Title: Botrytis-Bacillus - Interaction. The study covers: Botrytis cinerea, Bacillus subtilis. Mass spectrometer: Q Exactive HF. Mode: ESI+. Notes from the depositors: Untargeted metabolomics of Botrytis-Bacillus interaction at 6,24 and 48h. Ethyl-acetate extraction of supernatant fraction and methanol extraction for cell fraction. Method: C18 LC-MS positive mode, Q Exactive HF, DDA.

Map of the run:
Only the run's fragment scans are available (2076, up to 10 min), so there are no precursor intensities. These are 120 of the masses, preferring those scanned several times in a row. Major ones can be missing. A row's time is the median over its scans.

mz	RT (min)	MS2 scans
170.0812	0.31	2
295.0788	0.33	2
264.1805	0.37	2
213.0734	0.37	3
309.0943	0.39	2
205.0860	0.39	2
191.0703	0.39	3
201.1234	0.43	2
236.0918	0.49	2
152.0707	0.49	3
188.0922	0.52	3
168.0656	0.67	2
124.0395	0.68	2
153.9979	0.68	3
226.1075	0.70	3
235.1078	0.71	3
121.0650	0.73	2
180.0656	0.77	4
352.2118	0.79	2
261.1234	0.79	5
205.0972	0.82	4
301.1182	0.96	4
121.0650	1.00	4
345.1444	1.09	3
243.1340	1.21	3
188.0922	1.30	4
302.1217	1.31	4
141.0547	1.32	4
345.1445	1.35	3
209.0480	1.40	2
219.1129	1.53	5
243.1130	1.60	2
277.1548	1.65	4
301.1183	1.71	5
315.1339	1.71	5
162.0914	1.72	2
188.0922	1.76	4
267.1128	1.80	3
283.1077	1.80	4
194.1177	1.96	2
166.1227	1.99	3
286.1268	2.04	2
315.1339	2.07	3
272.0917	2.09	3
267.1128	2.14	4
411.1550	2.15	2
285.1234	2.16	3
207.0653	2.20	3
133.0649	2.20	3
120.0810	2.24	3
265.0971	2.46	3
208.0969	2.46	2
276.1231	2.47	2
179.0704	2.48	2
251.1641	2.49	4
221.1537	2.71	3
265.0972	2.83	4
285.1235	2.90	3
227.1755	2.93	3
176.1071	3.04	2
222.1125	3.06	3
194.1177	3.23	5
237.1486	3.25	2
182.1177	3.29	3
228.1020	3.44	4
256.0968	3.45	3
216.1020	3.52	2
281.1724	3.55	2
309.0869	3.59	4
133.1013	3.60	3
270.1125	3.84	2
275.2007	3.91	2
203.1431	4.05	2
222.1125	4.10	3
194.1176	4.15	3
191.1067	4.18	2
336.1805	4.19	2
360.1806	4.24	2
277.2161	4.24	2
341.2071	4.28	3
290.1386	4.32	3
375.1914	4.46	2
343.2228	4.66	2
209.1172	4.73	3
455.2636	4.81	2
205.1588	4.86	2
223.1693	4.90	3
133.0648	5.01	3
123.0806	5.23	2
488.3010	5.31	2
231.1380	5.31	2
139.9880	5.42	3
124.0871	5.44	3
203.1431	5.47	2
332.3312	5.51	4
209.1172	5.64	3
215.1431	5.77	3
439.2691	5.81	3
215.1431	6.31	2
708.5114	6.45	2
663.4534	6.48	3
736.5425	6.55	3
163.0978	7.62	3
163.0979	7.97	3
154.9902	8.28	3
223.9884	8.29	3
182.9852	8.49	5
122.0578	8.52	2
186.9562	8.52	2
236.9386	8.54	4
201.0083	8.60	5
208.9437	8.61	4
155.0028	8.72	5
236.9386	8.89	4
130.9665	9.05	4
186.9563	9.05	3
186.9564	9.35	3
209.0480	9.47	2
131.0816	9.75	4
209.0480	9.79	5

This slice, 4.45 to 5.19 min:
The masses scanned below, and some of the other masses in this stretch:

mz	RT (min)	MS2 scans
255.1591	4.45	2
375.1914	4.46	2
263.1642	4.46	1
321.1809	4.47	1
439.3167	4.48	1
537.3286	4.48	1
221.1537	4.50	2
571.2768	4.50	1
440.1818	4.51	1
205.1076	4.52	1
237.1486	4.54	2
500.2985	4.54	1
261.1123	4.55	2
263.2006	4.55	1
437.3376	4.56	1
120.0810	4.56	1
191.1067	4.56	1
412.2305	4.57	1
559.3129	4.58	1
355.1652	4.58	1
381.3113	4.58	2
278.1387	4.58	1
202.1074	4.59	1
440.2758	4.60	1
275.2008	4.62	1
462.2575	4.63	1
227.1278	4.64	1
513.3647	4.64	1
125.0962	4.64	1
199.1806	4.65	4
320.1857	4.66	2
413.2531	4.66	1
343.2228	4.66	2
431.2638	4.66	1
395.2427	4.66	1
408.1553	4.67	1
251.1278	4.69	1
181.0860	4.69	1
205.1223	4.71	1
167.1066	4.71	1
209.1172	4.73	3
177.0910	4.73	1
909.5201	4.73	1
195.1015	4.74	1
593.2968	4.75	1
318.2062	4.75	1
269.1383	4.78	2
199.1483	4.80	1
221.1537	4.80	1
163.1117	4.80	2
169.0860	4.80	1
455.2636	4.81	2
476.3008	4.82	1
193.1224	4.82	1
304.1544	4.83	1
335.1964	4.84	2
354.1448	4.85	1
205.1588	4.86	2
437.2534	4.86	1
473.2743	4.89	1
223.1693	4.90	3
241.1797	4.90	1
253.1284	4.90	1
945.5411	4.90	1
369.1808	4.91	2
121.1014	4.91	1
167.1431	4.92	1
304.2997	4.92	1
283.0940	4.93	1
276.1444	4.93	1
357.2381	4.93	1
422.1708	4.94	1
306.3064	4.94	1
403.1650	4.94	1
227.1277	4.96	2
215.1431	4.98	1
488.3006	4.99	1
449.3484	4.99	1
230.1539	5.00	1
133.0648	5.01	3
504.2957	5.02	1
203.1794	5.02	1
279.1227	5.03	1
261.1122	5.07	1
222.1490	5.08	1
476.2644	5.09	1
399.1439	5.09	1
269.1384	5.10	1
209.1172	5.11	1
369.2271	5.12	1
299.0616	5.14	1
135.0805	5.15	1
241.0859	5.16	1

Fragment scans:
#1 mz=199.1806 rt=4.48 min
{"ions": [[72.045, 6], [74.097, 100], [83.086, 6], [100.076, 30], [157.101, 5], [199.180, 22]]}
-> C11H23N2O+; most likely C11H22N2O as [M+H]+. No structure assigned. Confidence 0.96. Likely class: Organic carbonic acids and derivatives.
Fragment ions: 72.045 = C3H6NO+ | 74.097 = C4H12N+ | 83.086 = C6H11+ | 100.076 = C5H10NO+ loss of C6H13N | 199.180 = precursor
Chance of each structure for C11H22N2O [M+H]+: 20% 3-cyclohexyl-1,1-diethylurea, CCN(CC)C(=O)NC1CCCCC1 | 80% something else

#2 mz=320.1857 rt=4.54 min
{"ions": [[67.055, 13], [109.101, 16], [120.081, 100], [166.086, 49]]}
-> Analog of 3-hydroxynonanoyl phenylalanine (CCCCCCC(O)CC(=O)NC(Cc1ccccc1)C(=O)O); mass difference -2.0157, -H2. That gives C18H25NO4 ([M+H]+). Probably two fewer hydrogens (one more ring or double bond); the site is not known. Treat the relationship as a lead only.
Fragment ions: 67.055 = C5H7+ | 109.101 = C8H13+ | 120.081 = C8H10N+ | 166.086 = C9H12NO2+

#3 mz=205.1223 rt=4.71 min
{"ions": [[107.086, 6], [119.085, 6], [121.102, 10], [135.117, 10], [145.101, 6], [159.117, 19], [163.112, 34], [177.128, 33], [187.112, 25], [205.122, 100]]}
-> Ion formula C13H17O2+; adduct and structure open. Confidence 1.00.
Fragment ions: 107.086 = C8H11+ loss of C5H6O2 | 119.085 = C9H11+ loss of C4H6O2 | 121.102 = C9H13+ loss of C4H4O2 | 135.117 = C10H15+ loss of C3H2O2 | 145.101 = C11H13+ loss of C2H4O2 | 159.117 = C12H15+ loss of CH2O2 | 163.112 = C11H15O+ loss of C2H2O | 177.128 = C12H17O+ loss of CO | 187.112 = C13H15O+ loss of H2O | 205.122 = precursor

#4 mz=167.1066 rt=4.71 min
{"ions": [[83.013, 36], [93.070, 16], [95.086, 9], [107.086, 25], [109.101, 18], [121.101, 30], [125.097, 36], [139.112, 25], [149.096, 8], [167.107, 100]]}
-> Ion formula C10H15O2+; adduct and structure open. Confidence 0.99.
Fragment ions: 83.013 = C4H3O2+ loss of C6H12 | 93.070 = C7H9+ loss of C3H6O2 | 95.086 = C7H11+ loss of C3H4O2 | 107.086 = C8H11+ loss of C2H4O2 | 109.101 = C8H13+ loss of C2H2O2 | 121.101 = C9H13+ loss of CH2O2 | 125.097 = C8H13O+ loss of C2H2O | 139.112 = C9H15O+ loss of CO | 149.096 = C10H13O+ loss of H2O | 167.107 = precursor

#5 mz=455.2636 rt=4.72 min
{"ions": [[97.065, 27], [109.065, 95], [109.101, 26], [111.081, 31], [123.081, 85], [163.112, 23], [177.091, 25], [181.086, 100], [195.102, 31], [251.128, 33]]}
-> Ion formula C24H39O8+; adduct and structure open. Confidence 0.98.
Fragment ions: 97.065 = C6H9O+ | 109.065 = C7H9O+ | 109.101 = C8H13+ | 111.081 = C7H11O+ | 123.081 = C8H11O+ | 163.112 = C11H15O+ | 177.091 = C11H13O2+ | 181.086 = C10H13O3+ | 195.102 = C11H15O3+ | 251.128 = C14H19O4+

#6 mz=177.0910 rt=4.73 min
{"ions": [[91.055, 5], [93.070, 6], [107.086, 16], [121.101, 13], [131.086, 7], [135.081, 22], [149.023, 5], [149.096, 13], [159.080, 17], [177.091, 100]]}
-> Ion formula C11H13O2+; adduct and structure open. Confidence 1.00.
Fragment ions: 91.055 = C7H7+ loss of C4H6O2 | 93.070 = C7H9+ loss of C4H4O2 | 107.086 = C8H11+ loss of C3H2O2 | 121.101 = C9H13+ loss of C2O2 | 131.086 = C10H11+ loss of CH2O2 | 135.081 = C9H11O+ loss of C2H2O | 149.096 = C10H13O+ loss of CO | 159.080 = C11H11O+ loss of H2O | 177.091 = precursor

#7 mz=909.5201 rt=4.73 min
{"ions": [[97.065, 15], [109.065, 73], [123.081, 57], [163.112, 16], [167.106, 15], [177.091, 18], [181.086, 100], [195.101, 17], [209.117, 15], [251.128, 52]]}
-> Best ion formula, uncertain: C48H77O16+. Confidence 0.82.
Fragment ions: 97.065 = C6H9O+ | 109.065 = C7H9O+ | 123.081 = C8H11O+ | 163.112 = C11H15O+ | 167.106 = C10H15O2+ | 177.091 = C11H13O2+ | 181.086 = C10H13O3+ | 195.101 = C11H15O3+ | 209.117 = C12H17O3+ | 251.128 = C14H19O4+

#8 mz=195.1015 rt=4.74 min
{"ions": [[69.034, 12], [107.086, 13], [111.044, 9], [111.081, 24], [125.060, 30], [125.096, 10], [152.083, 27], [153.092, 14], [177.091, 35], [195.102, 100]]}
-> Ion formula C11H15O3+; adduct and structure open. Confidence 1.00.
Fragment ions: 69.034 = C4H5O+ | 107.086 = C8H11+ loss of C3H4O3 | 111.044 = C6H7O2+ loss of C5H8O | 111.081 = C7H11O+ loss of C4H4O2 | 125.060 = C7H9O2+ loss of C4H6O | 125.096 = C8H13O+ loss of C3H2O2 | 152.083 = C9H12O2+• | 153.092 = C9H13O2+ loss of C2H2O | 177.091 = C11H13O2+ loss of H2O | 195.102 = precursor

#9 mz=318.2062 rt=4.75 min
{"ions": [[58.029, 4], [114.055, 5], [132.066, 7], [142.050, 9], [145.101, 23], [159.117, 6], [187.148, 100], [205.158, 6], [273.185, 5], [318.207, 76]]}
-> Ion formula C19H28NO3+; adduct and structure open. Confidence 0.96.
Fragment ions: 58.029 = C2H4NO+ | 114.055 = C5H8NO2+ | 132.066 = C5H10NO3+ | 142.050 = C6H8NO3+ | 145.101 = C11H13+ | 159.117 = C12H15+ | 187.148 = C14H19+ | 205.158 = C14H21O+ | 273.185 = C18H25O2+ loss of CH3NO | 318.207 = precursor

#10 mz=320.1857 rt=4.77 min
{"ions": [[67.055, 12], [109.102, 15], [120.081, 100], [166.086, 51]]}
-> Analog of 3-hydroxynonanoyl phenylalanine (CCCCCCC(O)CC(=O)NC(Cc1ccccc1)C(=O)O); mass difference -2.0157, -H2. Formula C18H25NO4, [M+H]+. Likely change: two fewer hydrogens (one more ring or double bond). Treat the relationship as a lead only.
Fragment ions: 67.055 = C5H7+ | 109.102 = C8H13+ | 120.081 = C8H10N+ | 166.086 = C9H12NO2+

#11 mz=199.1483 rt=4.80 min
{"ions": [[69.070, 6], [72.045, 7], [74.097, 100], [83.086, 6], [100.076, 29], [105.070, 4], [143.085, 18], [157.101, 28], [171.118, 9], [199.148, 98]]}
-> Best ion formula, uncertain: C15H19+.

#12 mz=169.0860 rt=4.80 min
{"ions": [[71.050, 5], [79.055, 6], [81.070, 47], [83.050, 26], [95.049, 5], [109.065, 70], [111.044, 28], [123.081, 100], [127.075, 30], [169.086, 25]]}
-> C9H13O3+; most likely C9H12O3 as [M+H]+. No structure assigned. Confidence 0.82.
Fragment ions: 71.050 = C4H7O+ loss of C5H6O2 | 79.055 = C6H7+ loss of C3H6O3 | 81.070 = C6H9+ loss of C3H4O3 | 83.050 = C5H7O+ loss of C4H6O2 | 95.049 = C6H7O+ loss of C3H6O2 | 109.065 = C7H9O+ loss of C2H4O2 | 111.044 = C6H7O2+ loss of C3H6O | 123.081 = C8H11O+ loss of CH2O2 | 127.075 = C7H11O2+ loss of C2H2O | 169.086 = precursor
Chance of each structure for C9H12O3 [M+H]+: 22% 3-methyl-2-(3-oxobutyl)-2H-furan-5-one, CC(=O)CCC1OC(=O)C=C1C | 4% 3,5-dimethyl-5-(2-oxopropyl)furan-2-one, CC(=O)CC1(C)C=C(C)C(=O)O1 | 3% 8-oxaspiro[4.5]decane-7,9-dione, O=C1CC2(CCCC2)CC(=O)O1 | 71% something else

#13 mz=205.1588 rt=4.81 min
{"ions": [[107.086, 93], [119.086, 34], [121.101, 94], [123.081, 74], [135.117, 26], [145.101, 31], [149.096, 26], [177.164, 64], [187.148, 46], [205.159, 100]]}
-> Ion formula C14H21O+; adduct and structure open. Confidence 1.00.
Fragment ions: 107.086 = C8H11+ loss of C6H10O | 119.086 = C9H11+ loss of C5H10O | 121.101 = C9H13+ loss of C5H8O | 123.081 = C8H11O+ loss of C6H10 | 135.117 = C10H15+ loss of C4H6O | 145.101 = C11H13+ loss of C3H8O | 149.096 = C10H13O+ loss of C4H8 | 177.164 = C13H21+ loss of CO | 187.148 = C14H19+ loss of H2O | 205.159 = precursor

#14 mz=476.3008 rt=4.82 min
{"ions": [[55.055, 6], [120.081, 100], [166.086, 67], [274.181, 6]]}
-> C27H42NO6+; most likely C27H41NO6 as [M+H]+. No structure assigned. Confidence 0.95. Likely class: Carboxylic acids and derivatives.
Fragment ions: 55.055 = C4H7+ | 120.081 = C8H10N+ | 166.086 = C9H12NO2+ | 274.181 = C17H24NO2+

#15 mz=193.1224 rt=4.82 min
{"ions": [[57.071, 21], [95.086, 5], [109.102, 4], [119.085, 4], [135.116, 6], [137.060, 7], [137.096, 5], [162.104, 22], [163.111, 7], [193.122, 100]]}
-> Ion formula C12H17O2+; adduct and structure open. Confidence 0.96.
Fragment ions: 57.071 = C4H9+ | 95.086 = C7H11+ loss of C5H6O2 | 109.102 = C8H13+ loss of C4H4O2 | 119.085 = C9H11+ loss of C3H6O2 | 137.060 = C8H9O2+ loss of C4H8 | 137.096 = C9H13O+ loss of C3H4O | 162.104 = C11H14O+• | 163.111 = C11H15O+ loss of CH2O | 193.122 = precursor

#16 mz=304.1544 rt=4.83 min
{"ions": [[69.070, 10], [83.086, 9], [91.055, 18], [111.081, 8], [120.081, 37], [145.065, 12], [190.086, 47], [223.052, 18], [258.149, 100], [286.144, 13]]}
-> C17H22NO4+; most likely C17H21NO4 as [M+H]+. No structure assigned. Confidence 0.86.
Fragment ions: 69.070 = C5H9+ | 83.086 = C6H11+ | 91.055 = C7H7+ | 111.081 = C7H11O+ | 120.081 = C8H10N+ | 145.065 = C10H9O+ | 190.086 = C11H12NO2+ | 258.149 = C16H20NO2+ loss of CH2O2 | 286.144 = C17H20NO3+ loss of H2O
Chance of each structure for C17H21NO4 [M+H]+: 18% 2-(3-benzyl-2,5-dioxopyrrolidin-1-yl)hexanoic acid, CCCCC(C(=O)O)N1C(=O)CC(Cc2ccccc2)C1=O | 7% CCCCC(C(=O)O)N1C(=O)C2C3C=CC(C4CC34)C2C1=O | 5% CCC(C)C(C(=O)O)N1C(=O)CC(Cc2ccccc2)C1=O (in silico) | 70% something else

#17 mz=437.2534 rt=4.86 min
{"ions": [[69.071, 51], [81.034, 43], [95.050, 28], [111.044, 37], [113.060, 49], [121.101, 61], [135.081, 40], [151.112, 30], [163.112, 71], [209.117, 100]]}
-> Ion formula C24H37O7+; adduct and structure open. Confidence 0.91.
Fragment ions: 69.071 = C5H9+ | 81.034 = C5H5O+ | 95.050 = C6H7O+ | 111.044 = C6H7O2+ | 113.060 = C6H9O2+ | 121.101 = C9H13+ | 135.081 = C9H11O+ | 151.112 = C10H15O+ | 163.112 = C11H15O+ | 209.117 = C12H17O3+

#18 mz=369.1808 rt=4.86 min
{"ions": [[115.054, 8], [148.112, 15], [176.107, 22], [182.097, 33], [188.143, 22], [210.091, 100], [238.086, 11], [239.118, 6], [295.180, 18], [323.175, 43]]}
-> C21H25N2O4+; most likely C21H24N2O4 as [M+H]+. No structure assigned. Confidence 0.97. Likely class: Carboxylic acids and derivatives.
Fragment ions: 115.054 = C9H7+ | 148.112 = C10H14N+ | 176.107 = C11H14NO+ | 182.097 = C13H12N+ | 188.143 = C13H18N+ | 210.091 = C14H12NO+ | 238.086 = C15H12NO2+ | 239.118 = C15H15N2O+ | 295.180 = C19H23N2O+ loss of C2H2O3 | 323.175 = C20H23N2O2+ loss of CH2O2

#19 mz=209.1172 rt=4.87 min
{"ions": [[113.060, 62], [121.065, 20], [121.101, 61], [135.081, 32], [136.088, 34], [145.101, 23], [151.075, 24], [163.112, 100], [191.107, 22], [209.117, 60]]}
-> Ion formula C12H17O3+; adduct and structure open. Confidence 1.00.
Fragment ions: 113.060 = C6H9O2+ loss of C6H8O | 121.065 = C8H9O+ loss of C4H8O2 | 121.101 = C9H13+ loss of C3H4O3 | 135.081 = C9H11O+ loss of C3H6O2 | 136.088 = C9H12O+• | 145.101 = C11H13+ loss of CH2O2 + H2O | 151.075 = C9H11O2+ loss of C3H6O | 163.112 = C11H15O+ loss of CH2O2 | 191.107 = C12H15O2+ loss of H2O | 209.117 = precursor

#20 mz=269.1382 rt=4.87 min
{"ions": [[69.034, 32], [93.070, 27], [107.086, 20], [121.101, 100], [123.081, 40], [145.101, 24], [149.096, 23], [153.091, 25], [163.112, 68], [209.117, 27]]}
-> Ion formula C14H21O5+; adduct and structure open. Confidence 0.98.
Fragment ions: 69.034 = C4H5O+ | 93.070 = C7H9+ | 107.086 = C8H11+ | 121.101 = C9H13+ | 123.081 = C8H11O+ | 145.101 = C11H13+ | 149.096 = C10H13O+ | 153.091 = C9H13O2+ | 163.112 = C11H15O+ | 209.117 = C12H17O3+ loss of C2H4O2

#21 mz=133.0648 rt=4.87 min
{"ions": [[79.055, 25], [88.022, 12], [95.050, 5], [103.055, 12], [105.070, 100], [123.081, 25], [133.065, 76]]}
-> Ion formula C9H9O+; adduct and structure open. Confidence 1.00. Likely class: Benzene and substituted derivatives.
Fragment ions: 79.055 = C6H7+ loss of C3H2O | 95.050 = C6H7O+ loss of C3H2 | 103.055 = C8H7+ loss of CH2O | 105.070 = C8H9+ loss of CO | 133.065 = precursor

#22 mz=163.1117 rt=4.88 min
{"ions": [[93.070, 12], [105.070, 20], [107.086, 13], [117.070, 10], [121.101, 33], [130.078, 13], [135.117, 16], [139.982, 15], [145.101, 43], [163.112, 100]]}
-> Ion formula C11H15O+; adduct and structure open. Confidence 1.00.
Fragment ions: 93.070 = C7H9+ loss of C4H6O | 105.070 = C8H9+ loss of C3H6O | 107.086 = C8H11+ loss of C3H4O | 117.070 = C9H9+ loss of C2H6O | 121.101 = C9H13+ loss of C2H2O | 130.078 = C10H10+• | 135.117 = C10H15+ loss of CO | 145.101 = C11H13+ loss of H2O | 163.112 = precursor

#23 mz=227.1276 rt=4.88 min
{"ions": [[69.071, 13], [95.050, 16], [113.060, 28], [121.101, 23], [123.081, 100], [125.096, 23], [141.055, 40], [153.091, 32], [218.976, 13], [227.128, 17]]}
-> C12H19O4+; most likely C12H18O4 as [M+H]+. No structure assigned. Confidence 0.85.
Fragment ions: 69.071 = C5H9+ | 95.050 = C6H7O+ | 113.060 = C6H9O2+ | 121.101 = C9H13+ | 123.081 = C8H11O+ | 125.096 = C8H13O+ | 141.055 = C7H9O3+ loss of C5H10O | 153.091 = C9H13O2+ loss of C3H6O2 | 227.128 = precursor

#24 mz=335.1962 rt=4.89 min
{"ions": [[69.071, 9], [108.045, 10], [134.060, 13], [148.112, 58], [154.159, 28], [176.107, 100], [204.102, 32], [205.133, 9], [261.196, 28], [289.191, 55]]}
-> C18H27N2O4+; most likely C18H26N2O4 as [M+H]+. No structure assigned. Confidence 0.86. Likely class: Carboxylic acids and derivatives.
Fragment ions: 69.071 = C5H9+ | 108.045 = C6H6NO+ | 134.060 = C8H8NO+ | 148.112 = C10H14N+ | 154.159 = C10H20N+ | 176.107 = C11H14NO+ | 204.102 = C12H14NO2+ | 205.133 = C12H17N2O+ | 261.196 = C16H25N2O+ loss of C2H2O3 | 289.191 = C17H25N2O2+ loss of CH2O2

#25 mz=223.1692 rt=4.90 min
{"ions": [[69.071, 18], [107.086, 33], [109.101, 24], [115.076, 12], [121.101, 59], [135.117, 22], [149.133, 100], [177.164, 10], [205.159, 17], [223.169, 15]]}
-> Ion formula C14H23O2+; adduct and structure open. Confidence 1.00.
Fragment ions: 69.071 = C5H9+ | 107.086 = C8H11+ | 109.101 = C8H13+ | 115.076 = C6H11O2+ | 121.101 = C9H13+ | 135.117 = C10H15+ loss of C4H8O2 | 149.133 = C11H17+ loss of C3H6O2 | 177.164 = C13H21+ loss of CH2O2 | 205.159 = C14H21O+ loss of H2O | 223.169 = precursor

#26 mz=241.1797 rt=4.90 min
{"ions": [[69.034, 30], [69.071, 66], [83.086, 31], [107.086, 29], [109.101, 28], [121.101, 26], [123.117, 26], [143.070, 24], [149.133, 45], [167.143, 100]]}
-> Ion formula C14H25O3+; adduct and structure open. Confidence 0.99.
Fragment ions: 69.034 = C4H5O+ | 69.071 = C5H9+ | 83.086 = C6H11+ | 107.086 = C8H11+ | 109.101 = C8H13+ | 121.101 = C9H13+ | 123.117 = C9H15+ | 143.070 = C7H11O3+ loss of C7H14 | 149.133 = C11H17+ loss of C3H8O3 | 167.143 = C11H19O+ loss of C3H6O2

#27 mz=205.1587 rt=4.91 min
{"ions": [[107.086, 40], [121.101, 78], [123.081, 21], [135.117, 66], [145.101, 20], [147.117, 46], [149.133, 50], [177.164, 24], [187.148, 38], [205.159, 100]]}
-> Level 3: related to the [M+H-H2O]+ ion of 3-(2-methylpropyl)-3a,4,5,6-tetrahydro-2-benzofuran-1(3h)-one, CC(C)CC1OC(=O)C2=CCCCC21, with +C2H4 (+28.0313 Da). That gives C14H21O+. The formula is firmer than the structure.
Fragment ions: 107.086 = C8H11+ loss of C6H10O | 121.101 = C9H13+ loss of C5H8O | 123.081 = C8H11O+ loss of C6H10 | 135.117 = C10H15+ loss of C4H6O | 145.101 = C11H13+ loss of C3H8O | 147.117 = C11H15+ loss of C3H6O | 149.133 = C11H17+ loss of C3H4O | 177.164 = C13H21+ loss of CO | 187.148 = C14H19+ loss of H2O | 205.159 = precursor

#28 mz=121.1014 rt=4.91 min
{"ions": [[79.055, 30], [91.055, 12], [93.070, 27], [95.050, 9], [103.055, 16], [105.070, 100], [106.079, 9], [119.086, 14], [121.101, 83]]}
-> Ion formula C9H13+; adduct and structure open. Confidence 1.00. Likely class: Benzene and substituted derivatives.
Fragment ions: 79.055 = C6H7+ loss of C3H6 | 91.055 = C7H7+ loss of C2H6 | 93.070 = C7H9+ loss of C2H4 | 105.070 = C8H9+ loss of CH4 | 121.101 = precursor

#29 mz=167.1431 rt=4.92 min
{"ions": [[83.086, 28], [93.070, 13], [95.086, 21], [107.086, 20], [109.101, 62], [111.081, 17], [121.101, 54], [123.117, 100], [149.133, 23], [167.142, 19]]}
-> Ion formula C11H19O+; adduct and structure open. Confidence 1.00.
Fragment ions: 83.086 = C6H11+ loss of C5H8O | 93.070 = C7H9+ loss of C4H10O | 95.086 = C7H11+ loss of C4H8O | 107.086 = C8H11+ loss of C3H8O | 109.101 = C8H13+ loss of C3H6O | 111.081 = C7H11O+ loss of C4H8 | 121.101 = C9H13+ loss of C2H6O | 123.117 = C9H15+ loss of C2H4O | 149.133 = C11H17+ loss of H2O | 167.142 = precursor

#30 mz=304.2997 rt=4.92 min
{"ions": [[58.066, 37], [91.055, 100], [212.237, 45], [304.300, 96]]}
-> [M]+ of C21H38N: Benzododecinium, CCCCCCCCCCCC[N+](C)(C)Cc1ccccc1, or an isomer much like it. Confidence 0.97. Likely class: Benzene and substituted derivatives.
Fragment ions: 58.066 = C3H8N+ | 91.055 = C7H7+ | 212.237 = C14H30N+ loss of C7H8 | 304.300 = precursor

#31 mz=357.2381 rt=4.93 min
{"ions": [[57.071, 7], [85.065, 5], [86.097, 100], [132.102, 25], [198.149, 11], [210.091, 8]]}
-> C18H33N2O5+; most likely C18H32N2O5 as [M+H]+. No structure assigned. Confidence 0.98. Likely class: Carboxylic acids and derivatives.
Fragment ions: 57.071 = C4H9+ | 85.065 = C5H9O+ | 86.097 = C5H12N+ | 132.102 = C6H14NO2+ | 198.149 = C11H20NO2+

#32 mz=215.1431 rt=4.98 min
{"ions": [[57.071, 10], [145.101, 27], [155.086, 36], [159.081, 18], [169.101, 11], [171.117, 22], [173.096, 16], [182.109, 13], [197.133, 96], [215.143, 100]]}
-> Ion formula C15H19O+; adduct and structure open. Confidence 1.00.
Fragment ions: 57.071 = C4H9+ | 145.101 = C11H13+ loss of C4H6O | 155.086 = C12H11+ loss of C3H8O | 159.081 = C11H11O+ loss of C4H8 | 169.101 = C13H13+ loss of C2H6O | 171.117 = C13H15+ loss of C2H4O | 173.096 = C12H13O+ loss of C3H6 | 182.109 = C14H14+• | 197.133 = C15H17+ loss of H2O | 215.143 = precursor

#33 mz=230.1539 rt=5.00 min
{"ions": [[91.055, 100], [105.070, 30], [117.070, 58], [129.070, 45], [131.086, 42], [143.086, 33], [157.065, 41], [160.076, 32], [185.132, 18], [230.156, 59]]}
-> Ion formula C15H20NO+; adduct and structure open. Confidence 0.99.
Fragment ions: 91.055 = C7H7+ | 105.070 = C8H9+ | 117.070 = C9H9+ | 129.070 = C10H9+ | 131.086 = C10H11+ loss of C5H9NO | 143.086 = C11H11+ loss of C4H9NO | 157.065 = C11H9O+ loss of C4H11N | 160.076 = C10H10NO+ loss of C5H10 | 185.132 = C14H17+ loss of CH3NO | 230.156 = precursor

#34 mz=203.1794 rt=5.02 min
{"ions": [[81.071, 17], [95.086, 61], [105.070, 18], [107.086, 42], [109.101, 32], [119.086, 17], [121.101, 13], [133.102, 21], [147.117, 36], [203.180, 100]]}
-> Ion formula C15H23+; adduct and structure open. Confidence 1.00.
Fragment ions: 81.071 = C6H9+ | 95.086 = C7H11+ | 105.070 = C8H9+ loss of C7H14 | 107.086 = C8H11+ loss of C7H12 | 109.101 = C8H13+ loss of C7H10 | 119.086 = C9H11+ loss of C6H12 | 121.101 = C9H13+ loss of C6H10 | 133.102 = C10H13+ loss of C5H10 | 147.117 = C11H15+ loss of C4H8 | 203.180 = precursor

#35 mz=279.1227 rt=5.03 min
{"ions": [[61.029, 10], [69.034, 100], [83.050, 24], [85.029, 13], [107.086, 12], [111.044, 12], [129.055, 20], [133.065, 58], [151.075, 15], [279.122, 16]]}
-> Ion formula C15H19O5+; adduct and structure open. Confidence 1.00.
Fragment ions: 61.029 = C2H5O2+ | 69.034 = C4H5O+ | 83.050 = C5H7O+ | 85.029 = C4H5O2+ | 107.086 = C8H11+ | 111.044 = C6H7O2+ | 129.055 = C6H9O3+ | 133.065 = C9H9O+ | 151.075 = C9H11O2+ | 279.122 = precursor

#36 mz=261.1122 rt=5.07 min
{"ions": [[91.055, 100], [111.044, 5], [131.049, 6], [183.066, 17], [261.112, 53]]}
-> Ion formula C15H17O4+; adduct and structure open. Confidence 0.98.
Fragment ions: 91.055 = C7H7+ | 111.044 = C6H7O2+ | 131.049 = C9H7O+ | 183.066 = C9H11O4+ loss of C6H6 | 261.112 = precursor

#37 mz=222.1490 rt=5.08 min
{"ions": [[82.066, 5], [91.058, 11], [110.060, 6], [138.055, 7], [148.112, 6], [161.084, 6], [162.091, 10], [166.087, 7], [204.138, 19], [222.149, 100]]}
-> Ion formula C13H20NO2+; adduct and structure open. Confidence 0.97.
Fragment ions: 82.066 = C5H8N+ | 110.060 = C6H8NO+ | 138.055 = C7H8NO2+ loss of C6H12 | 148.112 = C10H14N+ loss of C3H6O2 | 161.084 = C10H11NO+• | 162.091 = C10H12NO+ loss of C3H8O | 166.087 = C9H12NO2+ loss of C4H8 | 204.138 = C13H18NO+ loss of H2O | 222.149 = precursor

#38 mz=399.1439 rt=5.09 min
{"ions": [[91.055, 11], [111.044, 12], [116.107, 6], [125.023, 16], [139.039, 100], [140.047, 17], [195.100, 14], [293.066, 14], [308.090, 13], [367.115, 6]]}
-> Best ion formula, uncertain: C22H23O7+. Confidence 0.82.
Fragment ions: 91.055 = C7H7+ | 111.044 = C6H7O2+ | 125.023 = C6H5O3+ | 139.039 = C7H7O3+ | 140.047 = C7H8O3+• | 293.066 = C14H13O7+ | 308.090 = C15H16O7+•

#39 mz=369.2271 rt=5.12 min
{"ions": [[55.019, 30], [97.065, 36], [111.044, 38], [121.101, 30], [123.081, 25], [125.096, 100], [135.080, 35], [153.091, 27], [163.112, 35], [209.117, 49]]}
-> C20H33O6+; most likely C20H32O6 as [M+H]+. No structure assigned. Confidence 0.82.
Fragment ions: 55.019 = C3H3O+ | 97.065 = C6H9O+ | 111.044 = C6H7O2+ | 121.101 = C9H13+ | 123.081 = C8H11O+ | 125.096 = C8H13O+ | 135.080 = C9H11O+ | 153.091 = C9H13O2+ | 163.112 = C11H15O+ | 209.117 = C12H17O3+

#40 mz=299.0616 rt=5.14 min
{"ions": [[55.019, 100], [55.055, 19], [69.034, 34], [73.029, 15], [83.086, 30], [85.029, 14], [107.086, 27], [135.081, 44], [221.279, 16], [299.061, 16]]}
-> By mass alone: 85.029 C4H5O2+, 83.086 C6H11+, 73.029 C3H5O2+, 55.055 C4H7+. No confident formula. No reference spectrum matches.

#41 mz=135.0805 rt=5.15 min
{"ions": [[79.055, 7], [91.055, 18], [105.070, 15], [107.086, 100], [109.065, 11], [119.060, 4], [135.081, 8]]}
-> Ion formula C9H11O+; adduct and structure open. Confidence 1.00. Likely class: Benzene and substituted derivatives.
Fragment ions: 79.055 = C6H7+ loss of C3H4O | 91.055 = C7H7+ loss of C2H4O | 105.070 = C8H9+ loss of CH2O | 107.086 = C8H11+ loss of CO | 109.065 = C7H9O+ loss of C2H2 | 135.081 = precursor

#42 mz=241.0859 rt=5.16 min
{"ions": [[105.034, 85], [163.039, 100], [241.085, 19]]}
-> Tentatively methyl 4-benzoylbenzoate, COC(=O)c1ccc(C(=O)c2ccccc2)cc1 (C15H12O3, [M+H]+). Confidence 0.51. Likely class: Benzene and substituted derivatives.
Fragment ions: 105.034 = C7H5O+ | 163.039 = C9H7O3+ loss of C6H6 | 241.085 = precursor
Chance of each structure for C15H12O3 [M+H]+: 51% methyl 4-benzoylbenzoate, COC(=O)c1ccc(C(=O)c2ccccc2)cc1 | 3% Cc1cc2ooc2c(C(=O)c2ccccc2)c1C | 46% something else

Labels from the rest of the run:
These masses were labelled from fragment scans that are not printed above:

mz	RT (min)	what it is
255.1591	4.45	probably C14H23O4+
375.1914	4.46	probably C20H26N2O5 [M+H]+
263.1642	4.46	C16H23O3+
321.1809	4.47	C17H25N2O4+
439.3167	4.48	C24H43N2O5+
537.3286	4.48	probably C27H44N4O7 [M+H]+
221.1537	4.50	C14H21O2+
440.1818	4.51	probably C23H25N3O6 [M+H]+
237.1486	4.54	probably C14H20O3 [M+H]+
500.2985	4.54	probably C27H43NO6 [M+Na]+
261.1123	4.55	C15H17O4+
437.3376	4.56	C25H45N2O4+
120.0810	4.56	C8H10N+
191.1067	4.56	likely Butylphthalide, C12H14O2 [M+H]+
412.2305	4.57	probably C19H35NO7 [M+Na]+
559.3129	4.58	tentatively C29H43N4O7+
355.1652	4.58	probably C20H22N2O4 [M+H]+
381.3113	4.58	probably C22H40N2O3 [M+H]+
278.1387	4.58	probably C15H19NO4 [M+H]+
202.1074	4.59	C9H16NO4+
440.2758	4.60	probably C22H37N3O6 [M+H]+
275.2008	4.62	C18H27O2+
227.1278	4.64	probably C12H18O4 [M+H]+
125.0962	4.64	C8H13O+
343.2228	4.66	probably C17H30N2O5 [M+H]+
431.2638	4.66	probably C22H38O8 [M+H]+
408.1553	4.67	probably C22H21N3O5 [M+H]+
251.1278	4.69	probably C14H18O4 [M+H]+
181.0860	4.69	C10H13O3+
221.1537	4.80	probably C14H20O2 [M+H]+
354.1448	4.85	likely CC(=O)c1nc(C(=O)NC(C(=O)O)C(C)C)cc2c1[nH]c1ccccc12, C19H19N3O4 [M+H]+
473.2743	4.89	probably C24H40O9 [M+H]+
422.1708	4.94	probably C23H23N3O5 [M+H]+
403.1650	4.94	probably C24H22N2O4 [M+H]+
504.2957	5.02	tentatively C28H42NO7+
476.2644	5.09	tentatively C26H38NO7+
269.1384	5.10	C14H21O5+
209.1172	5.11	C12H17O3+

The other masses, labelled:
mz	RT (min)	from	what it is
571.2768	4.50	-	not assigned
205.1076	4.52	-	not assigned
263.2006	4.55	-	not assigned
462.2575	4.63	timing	probably [M+Na]+ of the molecule that gives 440.2758 (C22H37N3O6)
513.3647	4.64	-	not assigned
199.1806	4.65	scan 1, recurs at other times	probably C11H22N2O [M+H]+ (perhaps background, or a peak's tail)
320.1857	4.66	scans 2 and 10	probably C18H25NO4 [M+H]+
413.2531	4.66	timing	probably [M+H-H2O]+ of the molecule that gives 431.2638 (C22H38O8)
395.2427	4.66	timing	probably [M+H-2H2O]+ of the molecule that gives 431.2638 (C22H38O8)
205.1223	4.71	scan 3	C13H17O2+
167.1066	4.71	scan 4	C10H15O2+
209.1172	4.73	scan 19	C12H17O3+
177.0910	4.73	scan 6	C11H13O2+
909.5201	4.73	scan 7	tentatively C48H77O16+
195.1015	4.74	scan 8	C11H15O3+
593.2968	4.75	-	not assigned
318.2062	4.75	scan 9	C19H28NO3+
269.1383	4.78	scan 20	C14H21O5+
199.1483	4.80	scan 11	tentatively C15H19+
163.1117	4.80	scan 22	C11H15O+
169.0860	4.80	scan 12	probably C9H12O3 [M+H]+
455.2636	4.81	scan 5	C24H39O8+
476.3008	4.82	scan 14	probably C27H41NO6 [M+H]+
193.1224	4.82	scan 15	C12H17O2+
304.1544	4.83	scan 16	probably C17H21NO4 [M+H]+
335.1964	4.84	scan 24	probably C18H26N2O4 [M+H]+
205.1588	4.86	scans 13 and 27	C14H21O+
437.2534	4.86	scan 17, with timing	probably [M+H-2H2O]+ of the molecule that gives 473.2743 (C24H40O9)
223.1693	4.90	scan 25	C14H23O2+
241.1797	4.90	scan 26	C14H25O3+
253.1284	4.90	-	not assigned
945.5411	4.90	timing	probably [2M+H]+ of the molecule that gives 473.2743 (C24H40O9)
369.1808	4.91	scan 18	probably C21H24N2O4 [M+H]+
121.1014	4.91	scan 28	C9H13+
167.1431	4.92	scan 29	C11H19O+
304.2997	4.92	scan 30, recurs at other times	Benzododecinium or an isomer, C21H38N [M]+, usually a lab contaminant (perhaps background, or a peak's tail)
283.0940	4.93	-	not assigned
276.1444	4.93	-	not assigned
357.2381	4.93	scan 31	probably C18H32N2O5 [M+H]+
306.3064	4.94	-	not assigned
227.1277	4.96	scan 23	probably C12H18O4 [M+H]+
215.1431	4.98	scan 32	C15H19O+
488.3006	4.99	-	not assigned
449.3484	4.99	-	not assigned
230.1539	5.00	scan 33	C15H20NO+
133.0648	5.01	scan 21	C9H9O+
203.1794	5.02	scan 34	C15H23+
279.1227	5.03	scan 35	C15H19O5+
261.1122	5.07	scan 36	C15H17O4+
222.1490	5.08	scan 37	C13H20NO2+
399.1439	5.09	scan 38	tentatively C22H23O7+
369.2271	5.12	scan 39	probably C20H32O6 [M+H]+
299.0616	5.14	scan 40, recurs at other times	not assigned (perhaps background, or a peak's tail)
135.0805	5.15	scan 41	C9H11O+
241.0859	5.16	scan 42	tentatively methyl 4-benzoylbenzoate, C15H12O3 [M+H]+, usually a lab contaminant

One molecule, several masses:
- At 4.60 min, 2 masses probably come from one molecule, C22H37N3O6: 440.2758 [M+H]+ and 462.2575 [M+Na]+.
- At 4.66 min, 3 masses probably come from one molecule, C22H38O8: 431.2638 [M+H]+, 413.2531 [M+H-H2O]+ and 395.2427 [M+H-2H2O]+.
- At 4.89 min, 3 masses probably come from one molecule, C24H40O9: 473.2743 [M+H]+, 437.2534 [M+H-2H2O]+ and 945.5411 [2M+H]+.